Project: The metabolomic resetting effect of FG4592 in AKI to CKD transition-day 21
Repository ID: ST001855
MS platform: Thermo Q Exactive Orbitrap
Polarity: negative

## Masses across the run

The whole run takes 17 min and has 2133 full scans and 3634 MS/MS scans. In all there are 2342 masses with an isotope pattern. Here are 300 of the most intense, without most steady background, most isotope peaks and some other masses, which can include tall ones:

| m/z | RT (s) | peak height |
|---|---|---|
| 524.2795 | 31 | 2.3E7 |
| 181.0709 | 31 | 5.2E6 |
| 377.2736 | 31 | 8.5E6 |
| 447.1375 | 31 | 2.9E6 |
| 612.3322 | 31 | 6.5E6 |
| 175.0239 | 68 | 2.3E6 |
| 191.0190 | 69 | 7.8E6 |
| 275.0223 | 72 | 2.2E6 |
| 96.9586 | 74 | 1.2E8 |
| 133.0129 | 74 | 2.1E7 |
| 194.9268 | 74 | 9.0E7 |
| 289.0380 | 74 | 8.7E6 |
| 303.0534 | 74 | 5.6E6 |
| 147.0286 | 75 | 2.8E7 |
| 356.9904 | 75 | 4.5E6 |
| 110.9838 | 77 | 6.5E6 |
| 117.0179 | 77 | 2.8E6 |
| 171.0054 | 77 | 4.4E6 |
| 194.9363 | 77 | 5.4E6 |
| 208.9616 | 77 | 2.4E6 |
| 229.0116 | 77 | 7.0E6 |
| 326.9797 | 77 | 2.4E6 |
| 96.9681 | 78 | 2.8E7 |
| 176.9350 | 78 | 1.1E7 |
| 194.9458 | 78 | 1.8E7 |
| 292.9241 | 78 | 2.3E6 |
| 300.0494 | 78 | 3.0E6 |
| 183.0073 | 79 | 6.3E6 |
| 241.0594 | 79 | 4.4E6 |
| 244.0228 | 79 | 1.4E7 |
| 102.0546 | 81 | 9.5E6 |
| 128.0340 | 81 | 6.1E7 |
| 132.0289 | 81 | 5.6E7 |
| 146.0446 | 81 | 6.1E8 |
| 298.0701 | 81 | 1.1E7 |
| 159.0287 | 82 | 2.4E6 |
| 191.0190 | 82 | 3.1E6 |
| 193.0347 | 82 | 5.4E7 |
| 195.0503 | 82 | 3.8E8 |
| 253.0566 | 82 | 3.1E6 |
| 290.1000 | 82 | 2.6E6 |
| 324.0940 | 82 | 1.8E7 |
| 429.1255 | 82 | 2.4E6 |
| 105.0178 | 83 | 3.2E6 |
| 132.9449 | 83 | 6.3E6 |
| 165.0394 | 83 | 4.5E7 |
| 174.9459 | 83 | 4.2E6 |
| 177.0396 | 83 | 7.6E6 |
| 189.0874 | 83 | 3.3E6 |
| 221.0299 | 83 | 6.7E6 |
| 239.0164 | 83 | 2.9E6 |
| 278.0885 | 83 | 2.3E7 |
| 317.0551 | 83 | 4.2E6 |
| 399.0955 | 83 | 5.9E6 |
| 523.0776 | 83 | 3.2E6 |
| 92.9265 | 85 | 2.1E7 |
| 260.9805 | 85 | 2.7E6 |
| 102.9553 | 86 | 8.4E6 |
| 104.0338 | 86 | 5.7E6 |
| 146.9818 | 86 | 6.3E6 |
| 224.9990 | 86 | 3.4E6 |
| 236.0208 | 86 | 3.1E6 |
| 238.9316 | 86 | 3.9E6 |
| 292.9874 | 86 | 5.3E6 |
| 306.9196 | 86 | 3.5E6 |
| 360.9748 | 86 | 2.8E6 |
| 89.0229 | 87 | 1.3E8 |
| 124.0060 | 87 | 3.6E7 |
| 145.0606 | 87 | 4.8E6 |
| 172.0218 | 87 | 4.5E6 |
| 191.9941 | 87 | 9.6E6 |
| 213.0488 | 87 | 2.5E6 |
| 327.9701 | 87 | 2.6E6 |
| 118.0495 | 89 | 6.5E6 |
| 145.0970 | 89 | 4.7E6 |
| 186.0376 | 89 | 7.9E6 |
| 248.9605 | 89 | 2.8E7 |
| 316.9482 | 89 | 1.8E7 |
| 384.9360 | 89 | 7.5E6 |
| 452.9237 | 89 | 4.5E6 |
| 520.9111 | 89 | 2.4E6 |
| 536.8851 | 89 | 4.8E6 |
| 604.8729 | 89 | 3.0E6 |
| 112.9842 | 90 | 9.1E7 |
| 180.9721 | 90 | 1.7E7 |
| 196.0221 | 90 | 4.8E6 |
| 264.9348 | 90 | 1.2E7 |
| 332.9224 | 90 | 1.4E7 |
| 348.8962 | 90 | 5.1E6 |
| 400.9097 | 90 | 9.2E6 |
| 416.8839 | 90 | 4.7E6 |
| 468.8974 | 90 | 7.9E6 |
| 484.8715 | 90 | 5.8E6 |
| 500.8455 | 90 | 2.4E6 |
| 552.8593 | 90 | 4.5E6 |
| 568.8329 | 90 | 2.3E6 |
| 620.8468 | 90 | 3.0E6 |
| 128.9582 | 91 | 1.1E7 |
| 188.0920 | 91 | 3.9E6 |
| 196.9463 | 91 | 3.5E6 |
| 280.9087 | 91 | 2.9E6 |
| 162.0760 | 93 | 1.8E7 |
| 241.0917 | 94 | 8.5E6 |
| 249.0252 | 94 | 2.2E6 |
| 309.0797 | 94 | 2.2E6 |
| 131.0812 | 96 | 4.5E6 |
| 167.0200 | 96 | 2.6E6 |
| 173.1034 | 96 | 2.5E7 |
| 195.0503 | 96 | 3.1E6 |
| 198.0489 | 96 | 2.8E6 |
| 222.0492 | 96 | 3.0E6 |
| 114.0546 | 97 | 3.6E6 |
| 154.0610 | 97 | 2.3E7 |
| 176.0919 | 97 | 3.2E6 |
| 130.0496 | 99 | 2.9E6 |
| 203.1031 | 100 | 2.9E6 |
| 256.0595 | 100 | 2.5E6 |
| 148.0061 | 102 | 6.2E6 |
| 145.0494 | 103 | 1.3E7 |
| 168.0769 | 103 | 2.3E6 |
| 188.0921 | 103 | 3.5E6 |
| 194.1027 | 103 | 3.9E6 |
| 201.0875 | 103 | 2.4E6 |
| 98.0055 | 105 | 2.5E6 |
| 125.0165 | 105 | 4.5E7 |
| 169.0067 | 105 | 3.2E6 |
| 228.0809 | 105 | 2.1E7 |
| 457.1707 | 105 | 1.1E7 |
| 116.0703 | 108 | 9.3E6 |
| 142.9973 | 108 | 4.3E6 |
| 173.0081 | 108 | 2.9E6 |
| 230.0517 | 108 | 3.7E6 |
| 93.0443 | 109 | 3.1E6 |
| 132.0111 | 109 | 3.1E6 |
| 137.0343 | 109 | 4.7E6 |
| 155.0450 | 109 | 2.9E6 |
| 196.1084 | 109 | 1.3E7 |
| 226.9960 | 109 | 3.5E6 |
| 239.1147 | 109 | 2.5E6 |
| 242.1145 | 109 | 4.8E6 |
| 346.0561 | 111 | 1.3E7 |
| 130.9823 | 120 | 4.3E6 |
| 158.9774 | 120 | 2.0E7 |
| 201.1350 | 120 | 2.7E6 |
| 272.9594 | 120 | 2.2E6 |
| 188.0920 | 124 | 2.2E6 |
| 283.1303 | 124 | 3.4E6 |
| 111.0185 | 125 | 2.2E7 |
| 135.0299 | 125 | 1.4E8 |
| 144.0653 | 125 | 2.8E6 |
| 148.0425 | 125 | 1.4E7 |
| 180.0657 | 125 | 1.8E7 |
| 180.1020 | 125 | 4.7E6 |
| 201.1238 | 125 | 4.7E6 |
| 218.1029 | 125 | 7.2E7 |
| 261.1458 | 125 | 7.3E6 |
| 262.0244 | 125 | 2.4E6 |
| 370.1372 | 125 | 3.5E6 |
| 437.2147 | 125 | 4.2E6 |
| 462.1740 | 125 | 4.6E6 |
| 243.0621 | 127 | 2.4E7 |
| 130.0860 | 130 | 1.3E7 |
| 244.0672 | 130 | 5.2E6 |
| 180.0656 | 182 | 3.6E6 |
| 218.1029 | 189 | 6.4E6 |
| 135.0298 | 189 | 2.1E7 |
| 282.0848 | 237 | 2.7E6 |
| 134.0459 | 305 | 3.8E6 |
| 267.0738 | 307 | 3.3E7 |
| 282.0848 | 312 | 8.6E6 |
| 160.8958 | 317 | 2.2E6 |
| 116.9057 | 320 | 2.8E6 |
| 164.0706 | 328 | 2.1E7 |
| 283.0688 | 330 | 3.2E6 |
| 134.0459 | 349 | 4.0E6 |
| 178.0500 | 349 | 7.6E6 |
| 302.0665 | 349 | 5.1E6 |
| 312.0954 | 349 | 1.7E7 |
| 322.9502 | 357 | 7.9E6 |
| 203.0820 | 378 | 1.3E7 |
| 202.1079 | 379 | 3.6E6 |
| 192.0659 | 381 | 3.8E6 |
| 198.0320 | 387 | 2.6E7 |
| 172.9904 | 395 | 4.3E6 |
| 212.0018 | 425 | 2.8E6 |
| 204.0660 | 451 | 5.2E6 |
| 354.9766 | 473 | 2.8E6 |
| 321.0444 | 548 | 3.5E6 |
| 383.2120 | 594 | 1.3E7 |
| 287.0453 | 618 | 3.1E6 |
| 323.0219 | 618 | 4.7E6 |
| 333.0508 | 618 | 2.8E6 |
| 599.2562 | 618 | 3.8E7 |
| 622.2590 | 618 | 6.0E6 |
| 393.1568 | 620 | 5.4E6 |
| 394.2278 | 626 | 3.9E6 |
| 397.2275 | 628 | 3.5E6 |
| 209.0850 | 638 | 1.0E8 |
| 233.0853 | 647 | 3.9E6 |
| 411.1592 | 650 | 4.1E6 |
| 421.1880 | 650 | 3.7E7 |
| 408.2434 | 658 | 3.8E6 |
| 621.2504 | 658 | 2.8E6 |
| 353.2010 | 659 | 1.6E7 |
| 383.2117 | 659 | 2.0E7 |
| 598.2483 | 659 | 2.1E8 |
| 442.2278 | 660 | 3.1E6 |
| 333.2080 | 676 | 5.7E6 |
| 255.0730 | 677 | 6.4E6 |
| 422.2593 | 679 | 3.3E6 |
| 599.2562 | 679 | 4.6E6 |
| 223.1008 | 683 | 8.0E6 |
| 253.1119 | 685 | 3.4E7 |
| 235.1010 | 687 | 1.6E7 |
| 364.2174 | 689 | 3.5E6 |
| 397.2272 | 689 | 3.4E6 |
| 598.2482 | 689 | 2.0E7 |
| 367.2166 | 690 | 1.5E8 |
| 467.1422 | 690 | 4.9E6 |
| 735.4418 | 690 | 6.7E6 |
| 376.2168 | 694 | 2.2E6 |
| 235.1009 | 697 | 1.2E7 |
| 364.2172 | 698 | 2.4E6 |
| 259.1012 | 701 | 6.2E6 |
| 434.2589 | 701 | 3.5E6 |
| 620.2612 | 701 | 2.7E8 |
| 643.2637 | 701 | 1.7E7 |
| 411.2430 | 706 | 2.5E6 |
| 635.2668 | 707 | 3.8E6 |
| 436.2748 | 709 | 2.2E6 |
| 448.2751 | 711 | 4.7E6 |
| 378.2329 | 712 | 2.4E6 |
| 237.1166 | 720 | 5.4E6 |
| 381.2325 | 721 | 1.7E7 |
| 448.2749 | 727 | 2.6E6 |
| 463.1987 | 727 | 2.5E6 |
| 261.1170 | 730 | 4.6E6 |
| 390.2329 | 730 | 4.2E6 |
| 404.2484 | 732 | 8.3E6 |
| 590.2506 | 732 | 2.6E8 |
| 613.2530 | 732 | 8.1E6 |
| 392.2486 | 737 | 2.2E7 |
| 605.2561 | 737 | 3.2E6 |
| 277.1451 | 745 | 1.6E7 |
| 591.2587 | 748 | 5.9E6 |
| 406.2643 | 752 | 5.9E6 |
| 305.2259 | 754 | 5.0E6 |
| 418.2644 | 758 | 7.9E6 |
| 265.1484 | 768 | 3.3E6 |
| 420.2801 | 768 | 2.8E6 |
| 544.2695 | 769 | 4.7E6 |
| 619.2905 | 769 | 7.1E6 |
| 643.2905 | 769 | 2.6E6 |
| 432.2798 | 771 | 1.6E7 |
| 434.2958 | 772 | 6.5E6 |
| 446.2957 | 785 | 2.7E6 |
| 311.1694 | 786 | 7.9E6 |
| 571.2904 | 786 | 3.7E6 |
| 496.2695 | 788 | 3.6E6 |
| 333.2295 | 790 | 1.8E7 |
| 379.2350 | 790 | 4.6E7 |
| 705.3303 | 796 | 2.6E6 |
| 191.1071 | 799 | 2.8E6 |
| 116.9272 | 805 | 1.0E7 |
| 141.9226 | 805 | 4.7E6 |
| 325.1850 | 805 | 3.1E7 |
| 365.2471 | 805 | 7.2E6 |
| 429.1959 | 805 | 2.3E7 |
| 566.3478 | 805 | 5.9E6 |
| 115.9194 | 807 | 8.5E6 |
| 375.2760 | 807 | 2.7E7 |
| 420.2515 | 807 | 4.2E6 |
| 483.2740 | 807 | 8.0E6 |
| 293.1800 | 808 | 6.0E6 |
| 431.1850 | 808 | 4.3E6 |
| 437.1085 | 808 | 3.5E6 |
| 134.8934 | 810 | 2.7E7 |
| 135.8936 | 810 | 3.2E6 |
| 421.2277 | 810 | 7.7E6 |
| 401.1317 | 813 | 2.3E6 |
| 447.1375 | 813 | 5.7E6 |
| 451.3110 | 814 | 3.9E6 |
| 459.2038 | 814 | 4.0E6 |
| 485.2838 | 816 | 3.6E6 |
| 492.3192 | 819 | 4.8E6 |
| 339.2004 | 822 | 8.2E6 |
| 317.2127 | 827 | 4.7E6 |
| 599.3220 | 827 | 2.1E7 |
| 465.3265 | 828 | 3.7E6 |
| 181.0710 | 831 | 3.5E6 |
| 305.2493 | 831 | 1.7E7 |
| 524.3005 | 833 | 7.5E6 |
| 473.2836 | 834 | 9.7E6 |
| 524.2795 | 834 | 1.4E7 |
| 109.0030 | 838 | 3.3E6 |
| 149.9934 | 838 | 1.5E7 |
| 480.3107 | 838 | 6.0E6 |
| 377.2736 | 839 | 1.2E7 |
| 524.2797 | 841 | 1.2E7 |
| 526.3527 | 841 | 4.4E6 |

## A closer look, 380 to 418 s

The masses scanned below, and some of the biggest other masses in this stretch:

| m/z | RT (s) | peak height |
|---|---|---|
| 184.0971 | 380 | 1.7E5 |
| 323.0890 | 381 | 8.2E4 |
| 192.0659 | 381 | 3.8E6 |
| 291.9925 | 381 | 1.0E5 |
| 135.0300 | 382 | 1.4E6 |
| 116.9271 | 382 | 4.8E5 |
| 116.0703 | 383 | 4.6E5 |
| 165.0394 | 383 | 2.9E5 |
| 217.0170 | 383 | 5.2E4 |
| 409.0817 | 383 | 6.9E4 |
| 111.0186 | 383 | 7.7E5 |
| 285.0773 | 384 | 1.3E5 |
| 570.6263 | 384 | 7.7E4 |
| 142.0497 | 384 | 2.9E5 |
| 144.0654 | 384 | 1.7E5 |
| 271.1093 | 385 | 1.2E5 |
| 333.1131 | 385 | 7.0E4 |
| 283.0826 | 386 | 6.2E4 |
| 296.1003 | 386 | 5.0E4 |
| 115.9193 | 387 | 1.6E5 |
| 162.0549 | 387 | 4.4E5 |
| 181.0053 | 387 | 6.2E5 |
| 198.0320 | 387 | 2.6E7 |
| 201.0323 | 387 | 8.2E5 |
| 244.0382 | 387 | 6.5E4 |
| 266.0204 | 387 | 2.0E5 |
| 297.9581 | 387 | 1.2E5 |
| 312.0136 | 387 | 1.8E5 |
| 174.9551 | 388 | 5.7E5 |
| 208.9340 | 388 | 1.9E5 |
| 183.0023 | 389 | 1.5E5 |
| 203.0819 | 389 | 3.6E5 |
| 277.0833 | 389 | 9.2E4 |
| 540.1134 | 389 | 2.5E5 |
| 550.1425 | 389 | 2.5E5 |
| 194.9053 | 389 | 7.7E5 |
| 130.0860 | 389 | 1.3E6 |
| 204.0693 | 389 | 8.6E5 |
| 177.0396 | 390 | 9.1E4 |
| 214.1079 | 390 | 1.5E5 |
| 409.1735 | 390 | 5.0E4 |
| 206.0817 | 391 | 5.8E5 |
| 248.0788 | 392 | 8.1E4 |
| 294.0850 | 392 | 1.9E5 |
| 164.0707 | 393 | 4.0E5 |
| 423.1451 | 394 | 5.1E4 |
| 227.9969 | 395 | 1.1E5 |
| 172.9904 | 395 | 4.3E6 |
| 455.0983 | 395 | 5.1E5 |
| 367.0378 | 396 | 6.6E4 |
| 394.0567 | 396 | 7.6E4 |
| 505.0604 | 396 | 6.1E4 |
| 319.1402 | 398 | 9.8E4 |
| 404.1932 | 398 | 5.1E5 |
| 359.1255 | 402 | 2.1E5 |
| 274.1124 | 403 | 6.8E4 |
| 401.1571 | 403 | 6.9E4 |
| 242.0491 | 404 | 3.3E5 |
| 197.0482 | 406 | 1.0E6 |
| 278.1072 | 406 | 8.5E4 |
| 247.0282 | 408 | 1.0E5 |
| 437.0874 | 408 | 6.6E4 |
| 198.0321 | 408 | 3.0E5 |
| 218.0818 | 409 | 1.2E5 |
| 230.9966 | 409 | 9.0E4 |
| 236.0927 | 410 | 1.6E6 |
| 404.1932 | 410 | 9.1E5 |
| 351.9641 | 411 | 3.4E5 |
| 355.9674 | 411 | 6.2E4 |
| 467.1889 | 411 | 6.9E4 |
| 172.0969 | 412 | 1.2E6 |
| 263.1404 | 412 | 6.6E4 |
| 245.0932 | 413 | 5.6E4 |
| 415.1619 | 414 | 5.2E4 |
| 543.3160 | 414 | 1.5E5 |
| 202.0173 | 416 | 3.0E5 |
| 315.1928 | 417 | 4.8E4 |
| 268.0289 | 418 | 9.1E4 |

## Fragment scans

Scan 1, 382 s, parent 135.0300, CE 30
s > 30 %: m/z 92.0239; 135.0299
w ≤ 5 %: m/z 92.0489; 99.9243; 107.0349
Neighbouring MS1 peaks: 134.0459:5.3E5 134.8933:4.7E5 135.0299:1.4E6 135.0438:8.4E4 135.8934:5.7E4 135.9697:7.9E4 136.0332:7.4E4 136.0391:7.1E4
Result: Best ion formula, uncertain: C5H3N4O-. This scan alone may not settle the call.
Peaks: 92.0239 = C4H2N3- (loss of HNCO); 107.0349 = C4H3N4- (loss of CO); 135.0299 = C5H3N4O- (precursor)

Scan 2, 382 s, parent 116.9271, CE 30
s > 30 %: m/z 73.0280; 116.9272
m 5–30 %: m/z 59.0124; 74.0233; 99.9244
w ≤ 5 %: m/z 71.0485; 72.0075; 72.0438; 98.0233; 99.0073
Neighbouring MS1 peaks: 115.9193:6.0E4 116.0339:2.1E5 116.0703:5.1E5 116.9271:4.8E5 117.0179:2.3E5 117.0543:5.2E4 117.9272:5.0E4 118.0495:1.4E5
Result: No confident formula. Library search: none.

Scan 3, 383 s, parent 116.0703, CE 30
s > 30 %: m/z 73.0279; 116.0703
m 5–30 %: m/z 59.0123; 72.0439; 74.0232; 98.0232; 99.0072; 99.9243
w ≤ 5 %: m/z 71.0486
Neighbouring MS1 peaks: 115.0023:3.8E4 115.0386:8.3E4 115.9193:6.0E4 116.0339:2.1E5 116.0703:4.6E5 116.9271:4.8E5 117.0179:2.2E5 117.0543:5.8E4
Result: Ion C5H10NO2-, likely [M-H]- of C5H11NO2; structure open. Likely class: Carboxylic acids and derivatives.
Candidates for C5H11NO2 [M-H]-, with the chance of each: VALINE, CC(C)C(N)C(=O)O 0.10; none of these 0.90
Peaks: 59.0123 = C2H3O2- (loss of C3H7N); 71.0486 = C4H7O- (loss of CH3NO); 72.0439 = C3H6NO- (loss of C2H4O); 73.0279 = C3H5O2- (loss of C2H5N); 74.0232 = C2H4NO2- (loss of C3H6); 116.0703 = C5H10NO2- (precursor)

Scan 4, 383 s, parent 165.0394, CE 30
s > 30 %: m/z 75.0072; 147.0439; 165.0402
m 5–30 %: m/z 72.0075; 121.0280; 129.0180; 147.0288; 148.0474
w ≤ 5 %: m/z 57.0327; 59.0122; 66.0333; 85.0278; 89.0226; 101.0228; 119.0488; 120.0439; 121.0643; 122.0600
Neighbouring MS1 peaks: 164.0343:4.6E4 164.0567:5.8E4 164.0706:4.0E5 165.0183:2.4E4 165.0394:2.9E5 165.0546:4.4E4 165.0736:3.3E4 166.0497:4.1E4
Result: Composition C5H9O6-; not identified further.

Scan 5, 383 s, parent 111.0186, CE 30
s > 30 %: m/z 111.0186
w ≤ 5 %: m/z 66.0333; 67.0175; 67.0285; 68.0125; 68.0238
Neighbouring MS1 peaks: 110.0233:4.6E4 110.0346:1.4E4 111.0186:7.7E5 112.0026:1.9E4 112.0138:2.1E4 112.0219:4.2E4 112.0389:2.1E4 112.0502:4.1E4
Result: Ion C4H3N2O2-, likely [M-H]- of C4H4N2O2; structure open.

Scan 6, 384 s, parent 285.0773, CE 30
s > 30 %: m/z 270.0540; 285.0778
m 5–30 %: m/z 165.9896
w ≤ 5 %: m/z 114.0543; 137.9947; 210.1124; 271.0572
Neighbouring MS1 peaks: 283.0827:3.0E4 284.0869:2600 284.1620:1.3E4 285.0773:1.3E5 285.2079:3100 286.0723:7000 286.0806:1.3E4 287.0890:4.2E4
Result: Reads as iron adduct ion (FeC13H20NONa-).

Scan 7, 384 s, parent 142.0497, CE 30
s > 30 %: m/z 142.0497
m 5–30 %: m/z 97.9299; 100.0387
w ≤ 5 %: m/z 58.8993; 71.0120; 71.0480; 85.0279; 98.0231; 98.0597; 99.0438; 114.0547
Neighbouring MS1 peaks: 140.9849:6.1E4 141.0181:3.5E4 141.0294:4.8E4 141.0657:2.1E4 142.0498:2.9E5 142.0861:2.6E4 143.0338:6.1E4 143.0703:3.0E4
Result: Ion C6H8NO3-, likely [M-H]- of C6H9NO3; structure open.
Peaks: 71.0120 = C3H3O2- (loss of C3H5NO); 85.0279 = C4H5O2- (loss of C2H3NO); 98.0231 = C4H4NO2- (loss of C2H4O); 98.0597 = C5H8NO- (loss of CO2); 99.0438 = C5H7O2- (loss of HNCO); 100.0387 = C4H6NO2- (loss of C2H2O); 114.0547 = C5H8NO2- (loss of CO); 142.0497 = C6H8NO3- (precursor)

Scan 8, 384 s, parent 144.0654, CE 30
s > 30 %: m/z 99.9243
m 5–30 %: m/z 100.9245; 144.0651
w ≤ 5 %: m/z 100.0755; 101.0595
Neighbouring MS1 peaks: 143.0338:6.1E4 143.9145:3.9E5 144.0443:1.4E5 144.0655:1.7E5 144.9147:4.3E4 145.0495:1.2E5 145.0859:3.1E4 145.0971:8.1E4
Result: Composition C6H10NO3-; not identified further. Much of the strong signal is not assigned to this ion. The spectrum may be mixed.

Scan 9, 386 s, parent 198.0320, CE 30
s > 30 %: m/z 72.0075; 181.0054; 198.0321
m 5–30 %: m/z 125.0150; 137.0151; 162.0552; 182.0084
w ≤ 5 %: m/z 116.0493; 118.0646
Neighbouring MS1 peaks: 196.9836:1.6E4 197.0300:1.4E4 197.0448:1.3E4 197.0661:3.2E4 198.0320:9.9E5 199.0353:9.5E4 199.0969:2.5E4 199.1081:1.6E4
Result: Composition C9H9ClNO2-; not identified further. Likely class: Carboxylic acids and derivatives.
Peaks: 72.0075 = C2H2NO2-; 116.0493 = C8H6N- (loss of CH3ClO2); 125.0150 = C7H6Cl- (loss of C2H3NO2); 137.0151 = C8H6Cl- (loss of CH3NO2); 162.0552 = C9H8NO2- (loss of HCl); 181.0054 = C9H6ClO2- (loss of NH3); 198.0321 = C9H9ClNO2- (precursor)

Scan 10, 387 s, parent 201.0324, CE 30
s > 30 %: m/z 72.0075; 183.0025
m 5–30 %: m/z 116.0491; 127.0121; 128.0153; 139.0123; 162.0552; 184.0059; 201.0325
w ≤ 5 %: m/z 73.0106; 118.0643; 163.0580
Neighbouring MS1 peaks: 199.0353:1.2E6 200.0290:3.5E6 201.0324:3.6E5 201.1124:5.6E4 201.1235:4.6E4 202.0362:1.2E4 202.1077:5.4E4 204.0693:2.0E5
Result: Fragments with one fitting formula: 139.0123 C5H3N2O3-, 72.0075 C2H2NO2-. No confident formula. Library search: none.

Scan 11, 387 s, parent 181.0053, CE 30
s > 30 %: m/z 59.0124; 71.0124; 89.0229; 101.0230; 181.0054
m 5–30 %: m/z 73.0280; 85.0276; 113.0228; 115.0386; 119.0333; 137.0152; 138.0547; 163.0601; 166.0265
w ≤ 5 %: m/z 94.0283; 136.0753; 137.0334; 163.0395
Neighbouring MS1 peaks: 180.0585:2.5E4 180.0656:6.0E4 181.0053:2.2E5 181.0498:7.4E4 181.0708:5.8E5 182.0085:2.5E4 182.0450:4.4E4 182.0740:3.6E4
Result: Comes out with scan 9, whose fragments include this mass, so it may be a piece broken off in the ion source. From this scan alone: Composition C9H6ClO2-; not identified further. The spectrum may be mixed.

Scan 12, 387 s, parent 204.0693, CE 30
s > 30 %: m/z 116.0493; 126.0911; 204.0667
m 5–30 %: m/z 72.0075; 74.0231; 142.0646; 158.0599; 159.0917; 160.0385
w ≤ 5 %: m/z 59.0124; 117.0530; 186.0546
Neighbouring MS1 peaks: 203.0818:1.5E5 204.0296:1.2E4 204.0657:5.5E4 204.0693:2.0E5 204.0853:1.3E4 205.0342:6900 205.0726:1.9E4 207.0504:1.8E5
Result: Ion C8H14NO3S-, likely [M-H]- of C8H15NO3S; structure open. Likely class: Carboxylic acids and derivatives.
Candidates for C8H15NO3S [M-H]-, with the chance of each: 2-(pentanoylamino)-3-sulfanylpropanoic acid, CCCCC(=O)NC(CS)C(=O)O 0.17; CCC(C)C(=O)NC(CS)C(=O)O (in silico) 0.03; none of these 0.80
Peaks: 72.0075 = C2H2NO2-; 74.0231 = C2H4NO2-; 116.0493 = C8H6N-; 126.0911 = C7H12NO- (loss of CH2O2S); 204.0667 = C8H14NO3S- (precursor)

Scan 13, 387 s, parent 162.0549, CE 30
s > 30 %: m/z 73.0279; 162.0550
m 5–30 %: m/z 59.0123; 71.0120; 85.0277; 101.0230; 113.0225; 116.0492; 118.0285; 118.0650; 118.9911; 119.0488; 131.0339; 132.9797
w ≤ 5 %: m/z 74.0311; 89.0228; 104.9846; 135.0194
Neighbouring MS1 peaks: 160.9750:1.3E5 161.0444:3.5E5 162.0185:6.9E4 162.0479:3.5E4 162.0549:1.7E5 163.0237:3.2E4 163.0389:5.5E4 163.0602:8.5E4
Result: Appears at about the same time as scan 9, whose fragments include this mass, so it may be a piece formed before the scan. From this scan alone: Losses from the precursor: HNCO to 119.0488, CO2 to 118.0650, CH2O2 to 116.0492. Fragments with one fitting formula: 118.0650 C8H8N-. No confident formula. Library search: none.

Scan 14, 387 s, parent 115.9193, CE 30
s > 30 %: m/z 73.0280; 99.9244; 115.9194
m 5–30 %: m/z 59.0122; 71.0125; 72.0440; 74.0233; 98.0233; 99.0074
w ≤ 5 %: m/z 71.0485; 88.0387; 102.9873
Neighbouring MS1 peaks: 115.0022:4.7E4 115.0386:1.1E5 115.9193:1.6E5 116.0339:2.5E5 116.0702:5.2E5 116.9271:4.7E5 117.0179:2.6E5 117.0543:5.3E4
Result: No confident formula. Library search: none. The spectrum may be mixed.

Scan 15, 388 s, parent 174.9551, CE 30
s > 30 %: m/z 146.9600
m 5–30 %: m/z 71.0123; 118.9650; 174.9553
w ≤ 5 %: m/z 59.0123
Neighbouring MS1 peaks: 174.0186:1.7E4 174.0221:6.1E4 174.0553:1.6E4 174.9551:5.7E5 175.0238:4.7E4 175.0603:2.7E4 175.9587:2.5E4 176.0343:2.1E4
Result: Likely inorganic or metal-containing ion.

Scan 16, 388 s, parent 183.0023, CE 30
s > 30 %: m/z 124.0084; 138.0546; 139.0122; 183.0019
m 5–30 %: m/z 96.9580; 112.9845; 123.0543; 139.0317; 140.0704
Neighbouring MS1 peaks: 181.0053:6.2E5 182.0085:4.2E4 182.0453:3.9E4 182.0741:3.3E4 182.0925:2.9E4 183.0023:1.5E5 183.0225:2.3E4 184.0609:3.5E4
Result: Composition C9H6ClO2-; not identified further. The selected precursor is its M+2 isotope peak.

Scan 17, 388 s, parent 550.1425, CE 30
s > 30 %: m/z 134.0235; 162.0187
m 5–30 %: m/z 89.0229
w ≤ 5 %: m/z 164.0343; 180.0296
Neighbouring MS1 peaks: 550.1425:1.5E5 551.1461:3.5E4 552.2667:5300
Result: Fragments with one fitting formula: 89.0229 C3H5O3-. Tentative formulas, best first: C21H28NO16- 0.20. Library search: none.

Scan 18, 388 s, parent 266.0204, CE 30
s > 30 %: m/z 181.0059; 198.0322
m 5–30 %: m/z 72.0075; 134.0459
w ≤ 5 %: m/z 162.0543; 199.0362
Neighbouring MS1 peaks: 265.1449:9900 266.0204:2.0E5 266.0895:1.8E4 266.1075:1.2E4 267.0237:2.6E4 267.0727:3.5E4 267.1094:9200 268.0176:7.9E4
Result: Appears at about the same time as scan 9, and the two masses fit one molecule, C9H10ClNO2, as [M-H]- there and [M-H+HCOONa]- here. Going by this scan only: Fragments with one fitting formula: 72.0075 C2H2NO2-. Tentative formulas, best first: C12H9ClNO4- 0.37. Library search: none.

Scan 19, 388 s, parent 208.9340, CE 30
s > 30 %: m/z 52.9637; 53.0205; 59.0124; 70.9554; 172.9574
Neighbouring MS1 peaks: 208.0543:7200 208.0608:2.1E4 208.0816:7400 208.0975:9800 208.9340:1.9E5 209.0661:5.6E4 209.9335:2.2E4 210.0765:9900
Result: Likely inorganic or metal-containing ion.

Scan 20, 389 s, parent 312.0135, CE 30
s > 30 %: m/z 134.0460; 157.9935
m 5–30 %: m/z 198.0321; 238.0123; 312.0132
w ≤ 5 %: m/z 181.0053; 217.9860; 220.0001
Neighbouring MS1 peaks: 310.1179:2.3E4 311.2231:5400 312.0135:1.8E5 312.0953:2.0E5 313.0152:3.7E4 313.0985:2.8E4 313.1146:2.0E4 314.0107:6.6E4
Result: No confident formula. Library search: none. The spectrum may be mixed.

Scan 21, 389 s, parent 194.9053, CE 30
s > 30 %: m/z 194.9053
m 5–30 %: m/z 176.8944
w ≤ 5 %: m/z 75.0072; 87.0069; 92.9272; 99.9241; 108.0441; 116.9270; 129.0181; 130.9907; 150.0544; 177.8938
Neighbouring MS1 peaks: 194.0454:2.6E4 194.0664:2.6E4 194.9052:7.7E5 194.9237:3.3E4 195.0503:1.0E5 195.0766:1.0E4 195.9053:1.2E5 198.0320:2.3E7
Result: Likely inorganic or metal-containing ion.

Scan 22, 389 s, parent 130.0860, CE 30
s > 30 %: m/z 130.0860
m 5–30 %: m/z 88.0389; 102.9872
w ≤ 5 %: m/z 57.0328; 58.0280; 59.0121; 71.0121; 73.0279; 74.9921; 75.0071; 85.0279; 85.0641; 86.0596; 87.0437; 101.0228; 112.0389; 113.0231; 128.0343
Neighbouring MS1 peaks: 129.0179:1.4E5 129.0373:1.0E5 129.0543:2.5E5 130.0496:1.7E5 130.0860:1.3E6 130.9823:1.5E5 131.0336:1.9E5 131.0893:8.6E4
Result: Ion C6H12NO2-, likely [M-H]- of C6H13NO2; structure open.
Peaks: 57.0328 = C3H5O- (loss of C3H7NO); 58.0280 = C2H4NO- (loss of C4H8O); 59.0121 = C2H3O2- (loss of C4H9N); 71.0121 = C3H3O2- (loss of C3H9N); 73.0279 = C3H5O2- (loss of C3H7N); 85.0279 = C4H5O2- (loss of C2H7N); 85.0641 = C5H9O- (loss of CH3NO); 86.0596 = C4H8NO- (loss of C2H4O); 87.0437 = C4H7O2- (loss of C2H5N); 88.0389 = C3H6NO2- (loss of C3H6); 130.0860 = C6H12NO2- (precursor)

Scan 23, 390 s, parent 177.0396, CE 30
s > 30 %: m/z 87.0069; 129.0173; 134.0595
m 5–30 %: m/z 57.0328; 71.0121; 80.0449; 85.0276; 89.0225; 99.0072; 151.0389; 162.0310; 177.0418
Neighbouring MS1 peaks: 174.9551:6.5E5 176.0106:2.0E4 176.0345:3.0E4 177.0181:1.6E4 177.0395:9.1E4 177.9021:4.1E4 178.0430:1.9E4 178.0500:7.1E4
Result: Fragments with one fitting formula: 89.0225 C3H5O3-, 87.0069 C3H3O3-, 71.0121 C3H3O2-, 57.0328 C3H5O-. No confident formula. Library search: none.

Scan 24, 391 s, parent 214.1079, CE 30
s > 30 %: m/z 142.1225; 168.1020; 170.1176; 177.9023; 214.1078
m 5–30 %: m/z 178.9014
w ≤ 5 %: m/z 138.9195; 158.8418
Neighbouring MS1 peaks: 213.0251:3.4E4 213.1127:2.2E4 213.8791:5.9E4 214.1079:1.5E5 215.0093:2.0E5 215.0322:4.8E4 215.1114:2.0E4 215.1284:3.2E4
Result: Composition C10H16NO4-; not identified further.
Peaks: 142.1225 = C8H16NO- (loss of C2O3); 168.1020 = C9H14NO2- (loss of CH2O2); 170.1176 = C9H16NO2- (loss of CO2); 214.1078 = C10H16NO4- (precursor)

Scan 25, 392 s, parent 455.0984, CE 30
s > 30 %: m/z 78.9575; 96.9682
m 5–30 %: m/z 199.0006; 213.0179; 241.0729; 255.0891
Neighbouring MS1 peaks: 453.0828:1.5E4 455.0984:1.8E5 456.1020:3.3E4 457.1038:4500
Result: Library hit: flavin mononucleotide; C17H21N4O9P; [M-H]-; Cc1cc2nc3c(=O)[nH]c(=O)nc-3n(CC(O)C(O)C(O)COP(=O)(O)O)c2cc1C. Class: Nucleosides, nucleotides, and analogues > Flavin nucleotides.
Peaks: 78.9575 = O3P- metaphosphate; 96.9682 = H2O4P- dihydrogen phosphate; 255.0891 = C11H16N2O3P-

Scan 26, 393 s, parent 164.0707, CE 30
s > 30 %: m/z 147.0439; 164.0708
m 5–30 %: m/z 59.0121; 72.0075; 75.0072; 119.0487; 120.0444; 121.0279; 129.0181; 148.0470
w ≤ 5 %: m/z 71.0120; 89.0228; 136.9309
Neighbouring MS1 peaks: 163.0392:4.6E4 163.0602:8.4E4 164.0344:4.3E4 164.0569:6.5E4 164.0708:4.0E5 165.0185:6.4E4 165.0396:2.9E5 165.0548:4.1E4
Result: Composition C9H10NO2-; not identified further. Likely class: Carboxylic acids and derivatives.
Peaks: 59.0121 = C2H3O2-; 72.0075 = C2H2NO2- (loss of C7H8); 119.0487 = C8H7O- (loss of CH3NO); 120.0444 = C7H6NO- (loss of C2H4O); 121.0279 = C7H5O2- (loss of C2H5N); 147.0439 = C9H7O2- (loss of NH3); 164.0708 = C9H10NO2- (precursor)

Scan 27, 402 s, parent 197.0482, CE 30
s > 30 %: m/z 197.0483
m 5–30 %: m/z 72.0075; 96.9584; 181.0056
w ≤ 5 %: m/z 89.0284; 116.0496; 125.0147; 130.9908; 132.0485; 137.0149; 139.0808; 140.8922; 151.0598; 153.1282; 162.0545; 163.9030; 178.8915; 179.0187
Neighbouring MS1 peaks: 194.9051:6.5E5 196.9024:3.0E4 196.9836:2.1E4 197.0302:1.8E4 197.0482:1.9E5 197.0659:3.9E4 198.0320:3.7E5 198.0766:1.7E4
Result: Fragments with one fitting formula: 116.0496 C8H6N-. No confident formula. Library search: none.

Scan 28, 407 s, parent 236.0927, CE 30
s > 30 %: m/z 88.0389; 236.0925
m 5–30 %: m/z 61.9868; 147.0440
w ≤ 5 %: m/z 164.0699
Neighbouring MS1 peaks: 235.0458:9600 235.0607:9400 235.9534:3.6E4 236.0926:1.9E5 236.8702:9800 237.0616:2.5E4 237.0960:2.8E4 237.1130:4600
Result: Composition C12H14NO4-; not identified further. Likely class: Carboxylic acids and derivatives.
Peaks: 88.0389 = C3H6NO2-; 147.0440 = C9H7O2- (loss of C3H7NO2); 236.0925 = C12H14NO4- (precursor)

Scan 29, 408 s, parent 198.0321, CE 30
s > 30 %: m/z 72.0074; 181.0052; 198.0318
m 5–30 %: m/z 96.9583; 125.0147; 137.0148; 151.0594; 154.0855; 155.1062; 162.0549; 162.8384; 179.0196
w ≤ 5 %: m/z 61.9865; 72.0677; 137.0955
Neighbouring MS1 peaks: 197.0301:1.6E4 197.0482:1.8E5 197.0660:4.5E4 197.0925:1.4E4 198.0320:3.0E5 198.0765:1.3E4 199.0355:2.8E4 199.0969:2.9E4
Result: Composition C9H9ClNO2-; not identified further. Likely class: Carboxylic acids and derivatives.
Peaks: 72.0074 = C2H2NO2-; 125.0147 = C7H6Cl- (loss of C2H3NO2); 137.0148 = C8H6Cl- (loss of CH3NO2); 162.0549 = C9H8NO2- (loss of HCl); 181.0052 = C9H6ClO2- (loss of NH3); 198.0318 = C9H9ClNO2- (precursor)

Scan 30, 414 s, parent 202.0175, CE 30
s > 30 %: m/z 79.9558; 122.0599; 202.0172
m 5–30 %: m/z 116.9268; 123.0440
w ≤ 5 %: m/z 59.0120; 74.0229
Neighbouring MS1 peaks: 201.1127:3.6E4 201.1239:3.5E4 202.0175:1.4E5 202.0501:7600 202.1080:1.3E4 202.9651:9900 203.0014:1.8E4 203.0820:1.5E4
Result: Ion C7H8NO4S-, likely [M-H]- of C7H9NO4S; structure open.
Candidates for C7H9NO4S [M-H]-, with the chance of each: NCc1cccc(OS(=O)(=O)O)c1 (in silico) 0.07; 2-amino-p-cresol sulfate, Cc1ccc(OS(=O)(=O)O)cc1N 0.04; none of these 0.89
Peaks: 59.0120 = C2H3O2-; 74.0229 = C2H4NO2-; 122.0599 = C7H8NO- (loss of SO3); 123.0440 = C7H7O2- (loss of HNO2S); 202.0172 = C7H8NO4S- (precursor)

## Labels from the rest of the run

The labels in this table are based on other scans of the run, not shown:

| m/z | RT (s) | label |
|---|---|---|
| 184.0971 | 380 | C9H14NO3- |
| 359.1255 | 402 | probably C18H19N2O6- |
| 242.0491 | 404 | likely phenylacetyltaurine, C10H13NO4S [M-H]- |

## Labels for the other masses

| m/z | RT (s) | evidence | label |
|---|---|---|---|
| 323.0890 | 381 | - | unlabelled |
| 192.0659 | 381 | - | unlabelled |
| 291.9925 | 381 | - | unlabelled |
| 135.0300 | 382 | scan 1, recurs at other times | tentatively C5H3N4O- (perhaps background, or a peak's tail) |
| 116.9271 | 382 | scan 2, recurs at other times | unlabelled (perhaps background, or a peak's tail) |
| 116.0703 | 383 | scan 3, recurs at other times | probably C5H11NO2 [M-H]- (perhaps background, or a peak's tail) |
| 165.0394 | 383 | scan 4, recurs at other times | probably C5H9O6- (perhaps background, or a peak's tail) |
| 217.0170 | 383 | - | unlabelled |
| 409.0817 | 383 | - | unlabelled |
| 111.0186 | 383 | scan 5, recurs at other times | probably C4H4N2O2 [M-H]- (perhaps background, or a peak's tail) |
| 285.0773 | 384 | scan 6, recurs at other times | probably an iron adduct ion (perhaps background, or a peak's tail) |
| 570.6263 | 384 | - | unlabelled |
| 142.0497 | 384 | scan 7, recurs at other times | probably C6H9NO3 [M-H]- (perhaps background, or a peak's tail) |
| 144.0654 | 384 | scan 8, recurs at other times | probably C6H10NO3- (the spectrum may be mixed) (perhaps background, or a peak's tail) |
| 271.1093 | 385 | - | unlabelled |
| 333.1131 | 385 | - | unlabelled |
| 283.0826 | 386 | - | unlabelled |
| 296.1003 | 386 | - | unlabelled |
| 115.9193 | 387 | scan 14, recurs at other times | unlabelled (perhaps background, or a peak's tail) |
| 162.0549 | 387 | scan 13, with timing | probably an in-source fragment of the molecule that gives 198.0320 (C9H10ClNO2) |
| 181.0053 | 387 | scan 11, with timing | C9H6ClO2-, probably an in-source fragment of the molecule that gives 198.0320 (C9H10ClNO2) |
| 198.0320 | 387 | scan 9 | C9H9ClNO2-, which with 244.0382, 266.0204, 162.0549 and 181.0053 fits [M-H]- of C9H10ClNO2 |
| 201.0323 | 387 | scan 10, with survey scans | probably an isotope peak of 198.0320 |
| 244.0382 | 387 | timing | probably [M+HCOO]- of the molecule that gives 198.0320 (C9H10ClNO2) |
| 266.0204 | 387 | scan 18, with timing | probably [M-H+HCOONa]- of the molecule that gives 198.0320 (C9H10ClNO2) |
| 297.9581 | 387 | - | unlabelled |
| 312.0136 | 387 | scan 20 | unlabelled |
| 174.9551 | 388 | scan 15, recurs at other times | probably an inorganic or metal-containing ion (perhaps background, or a peak's tail) |
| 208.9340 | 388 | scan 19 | probably an inorganic or metal-containing ion |
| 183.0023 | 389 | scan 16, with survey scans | probably an isotope peak of 181.0053 |
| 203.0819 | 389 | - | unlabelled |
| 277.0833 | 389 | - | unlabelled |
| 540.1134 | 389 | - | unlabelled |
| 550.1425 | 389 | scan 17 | unlabelled |
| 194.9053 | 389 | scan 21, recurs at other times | probably an inorganic or metal-containing ion (perhaps background, or a peak's tail) |
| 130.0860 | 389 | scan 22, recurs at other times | probably C6H13NO2 [M-H]- (perhaps background, or a peak's tail) |
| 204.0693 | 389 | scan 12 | probably C8H15NO3S [M-H]- |
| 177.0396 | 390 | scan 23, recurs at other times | unlabelled (perhaps background, or a peak's tail) |
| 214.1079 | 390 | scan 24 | C10H16NO4- |
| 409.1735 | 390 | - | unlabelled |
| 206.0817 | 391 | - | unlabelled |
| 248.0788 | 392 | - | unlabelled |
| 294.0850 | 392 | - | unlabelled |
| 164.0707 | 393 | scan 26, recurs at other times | C9H10NO2- (perhaps background, or a peak's tail) |
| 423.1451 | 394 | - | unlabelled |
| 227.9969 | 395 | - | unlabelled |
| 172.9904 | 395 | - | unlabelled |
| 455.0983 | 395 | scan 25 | putatively flavin mononucleotide, C17H21N4O9P [M-H]- |
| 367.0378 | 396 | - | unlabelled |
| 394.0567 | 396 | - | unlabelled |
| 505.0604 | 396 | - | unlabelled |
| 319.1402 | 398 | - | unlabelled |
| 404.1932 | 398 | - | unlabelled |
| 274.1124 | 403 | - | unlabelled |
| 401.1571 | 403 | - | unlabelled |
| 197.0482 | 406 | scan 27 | unlabelled |
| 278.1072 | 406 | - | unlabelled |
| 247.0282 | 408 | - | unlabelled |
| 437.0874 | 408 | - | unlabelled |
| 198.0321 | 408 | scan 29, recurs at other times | C9H9ClNO2- (perhaps background, or a peak's tail) |
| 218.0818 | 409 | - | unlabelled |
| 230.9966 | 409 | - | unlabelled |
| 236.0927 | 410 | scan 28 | C12H14NO4- |
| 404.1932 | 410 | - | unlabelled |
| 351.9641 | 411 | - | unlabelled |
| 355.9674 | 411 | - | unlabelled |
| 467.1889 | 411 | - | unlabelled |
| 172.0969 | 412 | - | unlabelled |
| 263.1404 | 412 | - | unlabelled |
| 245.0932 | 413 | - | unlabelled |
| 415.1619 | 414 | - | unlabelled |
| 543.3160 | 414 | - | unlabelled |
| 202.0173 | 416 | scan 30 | probably C7H9NO4S [M-H]- |
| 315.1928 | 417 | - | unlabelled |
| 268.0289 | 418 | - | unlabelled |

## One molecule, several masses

- At 387 s, 5 masses probably come from one molecule, C9H10ClNO2: 198.0320 [M-H]-, 244.0382 [M+HCOO]-, 266.0204 [M-H+HCOONa]-, 162.0549 fragment and 181.0053 fragment.